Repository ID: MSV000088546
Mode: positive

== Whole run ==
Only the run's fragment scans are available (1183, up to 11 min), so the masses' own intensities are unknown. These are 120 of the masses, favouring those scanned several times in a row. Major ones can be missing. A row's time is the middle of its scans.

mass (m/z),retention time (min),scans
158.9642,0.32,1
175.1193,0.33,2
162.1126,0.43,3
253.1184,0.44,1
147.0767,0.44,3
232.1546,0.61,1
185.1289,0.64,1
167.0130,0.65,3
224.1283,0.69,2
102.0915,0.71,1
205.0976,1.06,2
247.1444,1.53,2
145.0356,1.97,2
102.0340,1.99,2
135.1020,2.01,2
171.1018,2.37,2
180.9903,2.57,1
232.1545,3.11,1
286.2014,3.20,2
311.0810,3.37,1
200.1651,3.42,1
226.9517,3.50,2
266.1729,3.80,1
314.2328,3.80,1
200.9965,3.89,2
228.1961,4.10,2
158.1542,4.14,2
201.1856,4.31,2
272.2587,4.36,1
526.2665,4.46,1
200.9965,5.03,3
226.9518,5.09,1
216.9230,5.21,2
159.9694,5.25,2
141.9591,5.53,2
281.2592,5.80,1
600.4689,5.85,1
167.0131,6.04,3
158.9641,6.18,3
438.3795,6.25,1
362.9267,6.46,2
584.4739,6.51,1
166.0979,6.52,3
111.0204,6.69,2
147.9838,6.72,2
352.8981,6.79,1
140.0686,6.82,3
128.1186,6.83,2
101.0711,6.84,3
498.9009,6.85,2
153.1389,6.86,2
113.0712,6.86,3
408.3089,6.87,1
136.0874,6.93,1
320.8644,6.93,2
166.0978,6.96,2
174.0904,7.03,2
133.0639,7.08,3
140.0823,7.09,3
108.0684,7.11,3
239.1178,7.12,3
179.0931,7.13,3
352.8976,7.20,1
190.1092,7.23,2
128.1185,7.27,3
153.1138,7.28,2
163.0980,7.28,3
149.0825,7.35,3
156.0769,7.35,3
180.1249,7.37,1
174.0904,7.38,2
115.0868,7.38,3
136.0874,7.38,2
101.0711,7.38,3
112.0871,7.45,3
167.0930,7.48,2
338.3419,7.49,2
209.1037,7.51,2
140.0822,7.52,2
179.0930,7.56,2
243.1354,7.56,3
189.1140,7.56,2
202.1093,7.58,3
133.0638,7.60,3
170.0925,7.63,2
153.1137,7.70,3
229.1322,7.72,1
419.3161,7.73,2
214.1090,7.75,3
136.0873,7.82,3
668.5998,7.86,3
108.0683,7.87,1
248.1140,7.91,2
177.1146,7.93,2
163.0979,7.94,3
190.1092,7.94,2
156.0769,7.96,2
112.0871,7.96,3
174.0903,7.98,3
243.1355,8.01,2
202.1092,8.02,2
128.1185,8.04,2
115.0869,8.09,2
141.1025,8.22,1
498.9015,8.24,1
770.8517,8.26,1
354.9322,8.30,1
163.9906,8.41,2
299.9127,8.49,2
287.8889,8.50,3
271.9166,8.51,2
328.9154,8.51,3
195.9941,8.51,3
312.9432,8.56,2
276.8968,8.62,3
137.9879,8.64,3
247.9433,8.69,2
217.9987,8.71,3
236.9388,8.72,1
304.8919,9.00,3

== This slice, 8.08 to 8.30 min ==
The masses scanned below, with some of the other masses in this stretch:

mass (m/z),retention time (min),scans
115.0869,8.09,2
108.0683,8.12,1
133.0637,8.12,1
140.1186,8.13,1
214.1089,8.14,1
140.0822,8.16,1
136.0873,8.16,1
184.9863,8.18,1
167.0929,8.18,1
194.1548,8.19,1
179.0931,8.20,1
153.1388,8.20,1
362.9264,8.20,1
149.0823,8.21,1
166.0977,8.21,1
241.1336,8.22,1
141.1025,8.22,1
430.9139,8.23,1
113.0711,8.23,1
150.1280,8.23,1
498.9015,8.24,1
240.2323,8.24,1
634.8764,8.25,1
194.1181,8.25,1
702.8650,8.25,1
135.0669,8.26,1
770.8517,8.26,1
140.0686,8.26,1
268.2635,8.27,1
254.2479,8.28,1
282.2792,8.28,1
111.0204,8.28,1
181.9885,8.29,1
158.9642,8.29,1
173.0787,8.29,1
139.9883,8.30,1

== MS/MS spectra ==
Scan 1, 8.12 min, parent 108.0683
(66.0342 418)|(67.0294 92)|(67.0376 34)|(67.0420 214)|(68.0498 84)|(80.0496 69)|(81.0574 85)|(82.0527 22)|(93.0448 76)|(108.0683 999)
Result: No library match. No confident formula. Neutral losses: HCN to 81.0574. By mass alone: 93.0448 C5H5N2+, 80.0496 C5H6N+, 68.0498 C4H6N+, 67.0294 C3H3N2+, 66.0342 C4H4N+.

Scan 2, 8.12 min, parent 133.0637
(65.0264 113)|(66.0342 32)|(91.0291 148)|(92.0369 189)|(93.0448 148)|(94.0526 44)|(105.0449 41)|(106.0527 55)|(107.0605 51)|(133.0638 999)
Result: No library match. No confident formula. Neutral losses: HCN to 106.0527. By mass alone: 105.0449 C6H5N2+, 93.0448 C5H5N2+, 91.0291 C5H3N2+, 66.0342 C4H4N+.

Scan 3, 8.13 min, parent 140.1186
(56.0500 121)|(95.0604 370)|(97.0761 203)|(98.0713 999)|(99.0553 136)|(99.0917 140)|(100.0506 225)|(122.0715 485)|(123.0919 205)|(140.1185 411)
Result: Likely formula C7H13N3 ([M+H]+, ion C7H14N3+). Confidence 0.87.
Peak assignments: 140.1185 precursor | 123.0919 C7H11N2+ (loss of NH3) | 99.0917 C5H11N2+ (loss of C2H3N) | 98.0713 C4H8N3+ (loss of C3H6) | 97.0761 C5H9N2+ (loss of C2H5N) | 95.0604 C5H7N2+ (loss of C2H7N) | 56.0500 C3H6N+ (loss of C4H8N2)

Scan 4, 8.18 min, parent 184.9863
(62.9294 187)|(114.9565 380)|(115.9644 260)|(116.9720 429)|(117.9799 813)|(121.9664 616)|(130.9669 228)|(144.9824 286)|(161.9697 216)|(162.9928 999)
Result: Reads as inorganic or metal-containing ion. Confidence 0.80.

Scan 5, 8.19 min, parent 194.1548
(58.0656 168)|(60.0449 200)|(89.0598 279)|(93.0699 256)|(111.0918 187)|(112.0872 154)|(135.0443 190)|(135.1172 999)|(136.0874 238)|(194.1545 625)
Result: Likely formula C12H19NO ([M+H]+, ion C12H20NO+). A better scan would help confirm this. Confidence 0.78.
Peak assignments: 194.1545 precursor | 135.1172 C10H15+ (loss of C2H5NO) | 93.0699 C7H9+ | 60.0449 C2H6NO+ | 58.0656 C3H8N+

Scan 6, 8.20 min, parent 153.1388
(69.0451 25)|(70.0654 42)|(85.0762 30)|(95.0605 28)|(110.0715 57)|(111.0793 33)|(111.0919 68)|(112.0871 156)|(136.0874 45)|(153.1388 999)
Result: Ion formula C9H17N2+; adduct and structure open.

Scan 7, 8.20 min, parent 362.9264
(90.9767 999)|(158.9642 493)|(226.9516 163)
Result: Reads as salt cluster ion. Confidence 0.94.

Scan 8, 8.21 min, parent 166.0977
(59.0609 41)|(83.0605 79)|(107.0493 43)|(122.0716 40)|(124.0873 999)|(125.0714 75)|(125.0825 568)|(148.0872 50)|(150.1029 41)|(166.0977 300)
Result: Likely formula C8H11N3O ([M+H]+, ion C8H12N3O+). Confidence 0.90.
Possible structures for C8H11N3O [M+H]+ (probability): N-(2,5-dimethylpyrimidin-4-yl)acetamide, CC(=O)Nc1nc(C)ncc1C (in silico), p=0.09 | CC(=O)Nc1cnc(C)nc1C (in silico), p=0.04 | CC(=O)Nc1nc(C)cnc1C (in silico), p=0.04 | something else, p=0.83
Peak assignments: 166.0977 precursor | 148.0872 C8H10N3+ (loss of H2O) | 125.0714 C6H9N2O+ (loss of C2H3N) | 124.0873 C6H10N3+ (loss of C2H2O) | 122.0716 C6H8N3+ (loss of C2H4O) | 107.0493 C7H7O+ (loss of CH5N3) | 83.0605 C4H7N2+ (loss of C4H5NO) | 59.0609 C2H7N2+

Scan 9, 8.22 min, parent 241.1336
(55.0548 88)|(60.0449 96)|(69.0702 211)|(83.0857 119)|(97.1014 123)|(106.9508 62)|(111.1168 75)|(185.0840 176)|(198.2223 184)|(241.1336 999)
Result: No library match. No confident formula. By mass alone: 111.1168 C8H15+, 97.1014 C7H13+, 83.0857 C6H11+, 69.0702 C5H9+, 60.0449 C2H6NO+, 55.0548 C4H7+.

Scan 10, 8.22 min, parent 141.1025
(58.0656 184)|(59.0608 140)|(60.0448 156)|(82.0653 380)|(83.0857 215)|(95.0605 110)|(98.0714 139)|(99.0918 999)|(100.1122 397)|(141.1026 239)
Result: Likely formula C7H12N2O ([M+H]+, ion C7H13N2O+). Confidence 0.85.
Peak assignments: 141.1026 precursor | 99.0918 C5H11N2+ (loss of C2H2O) | 95.0605 C5H7N2+ (loss of C2H6O) | 83.0857 C6H11+ (loss of CH2N2O) | 82.0653 C5H8N+ (loss of C2H5NO) | 60.0448 C2H6NO+ (loss of C5H7N) | 59.0608 C2H7N2+ (loss of C5H6O) | 58.0656 C3H8N+ (loss of C4H5NO)

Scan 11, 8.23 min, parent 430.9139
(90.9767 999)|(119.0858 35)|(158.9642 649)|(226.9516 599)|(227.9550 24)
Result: Reads as salt cluster ion. Confidence 0.84.

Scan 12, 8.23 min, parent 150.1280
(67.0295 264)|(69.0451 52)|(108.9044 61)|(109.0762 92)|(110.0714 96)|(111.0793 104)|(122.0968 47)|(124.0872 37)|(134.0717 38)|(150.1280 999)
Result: Tentative composition C10H16N+. The call may need more than this one scan.

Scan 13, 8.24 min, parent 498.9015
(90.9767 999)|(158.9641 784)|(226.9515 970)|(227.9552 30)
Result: Reads as salt cluster ion. Confidence 0.96.

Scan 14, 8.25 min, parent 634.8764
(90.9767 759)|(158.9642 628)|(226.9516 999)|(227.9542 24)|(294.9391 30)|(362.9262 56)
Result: Reads as salt cluster ion. Confidence 0.80.

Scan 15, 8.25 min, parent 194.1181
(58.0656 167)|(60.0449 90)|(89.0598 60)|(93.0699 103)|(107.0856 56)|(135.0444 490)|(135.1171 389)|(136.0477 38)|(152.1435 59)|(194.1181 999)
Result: Tentative composition C11H16NO2+. Confidence 0.80.
Peak assignments: 194.1181 precursor | 135.1171 C10H15+ (loss of CHNO2) | 135.0444 C8H7O2+ (loss of C3H9N) | 107.0856 C8H11+ (loss of C3H5NO2) | 93.0699 C7H9+ | 60.0449 C2H6NO+ | 58.0656 C3H8N+

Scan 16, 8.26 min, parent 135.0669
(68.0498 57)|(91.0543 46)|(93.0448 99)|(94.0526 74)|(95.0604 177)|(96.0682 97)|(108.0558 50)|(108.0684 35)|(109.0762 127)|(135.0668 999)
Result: Likely formula C6H6N4 ([M+H]+, ion C6H7N4+). Confidence 0.86.
Peak assignments: 135.0668 precursor | 108.0558 C5H6N3+ (loss of HCN) | 95.0604 C5H7N2+ (loss of CN2) | 94.0526 C5H6N2+• | 93.0448 C5H5N2+ (loss of CH2N2) | 68.0498 C4H6N+ (loss of C2HN3)

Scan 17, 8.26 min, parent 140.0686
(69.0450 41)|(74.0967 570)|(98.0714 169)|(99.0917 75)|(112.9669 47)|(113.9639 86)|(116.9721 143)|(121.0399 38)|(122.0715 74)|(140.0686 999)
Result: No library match. No confident formula. By mass alone: 98.0714 C4H8N3+, 69.0450 C3H5N2+.

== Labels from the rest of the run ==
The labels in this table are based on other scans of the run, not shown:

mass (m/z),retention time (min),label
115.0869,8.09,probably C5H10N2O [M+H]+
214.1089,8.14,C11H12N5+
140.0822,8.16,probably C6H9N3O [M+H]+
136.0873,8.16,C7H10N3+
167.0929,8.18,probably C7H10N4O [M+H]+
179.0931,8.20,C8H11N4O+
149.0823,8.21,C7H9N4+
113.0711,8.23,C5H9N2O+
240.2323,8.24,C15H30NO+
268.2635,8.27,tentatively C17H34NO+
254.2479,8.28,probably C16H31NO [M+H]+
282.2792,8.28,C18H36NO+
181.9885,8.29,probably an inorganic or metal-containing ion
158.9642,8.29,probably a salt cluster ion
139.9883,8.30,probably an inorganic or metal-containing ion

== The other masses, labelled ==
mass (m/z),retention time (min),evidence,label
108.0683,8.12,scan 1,not assigned
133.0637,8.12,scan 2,not assigned
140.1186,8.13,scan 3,probably C7H13N3 [M+H]+
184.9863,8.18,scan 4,probably an inorganic or metal-containing ion
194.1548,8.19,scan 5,probably C12H19NO [M+H]+
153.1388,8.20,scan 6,probably C9H17N2+
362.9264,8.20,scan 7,probably a salt cluster ion
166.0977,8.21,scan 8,probably C8H11N3O [M+H]+
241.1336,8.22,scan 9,not assigned
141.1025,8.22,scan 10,probably C7H12N2O [M+H]+
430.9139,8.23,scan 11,probably a salt cluster ion
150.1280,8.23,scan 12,tentatively C10H16N+
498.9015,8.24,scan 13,probably a salt cluster ion
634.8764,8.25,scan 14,probably a salt cluster ion
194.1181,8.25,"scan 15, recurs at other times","tentatively C11H16NO2+ (perhaps background, or a peak's tail)"
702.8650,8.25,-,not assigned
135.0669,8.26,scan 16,probably C6H6N4 [M+H]+
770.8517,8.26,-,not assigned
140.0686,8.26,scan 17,not assigned
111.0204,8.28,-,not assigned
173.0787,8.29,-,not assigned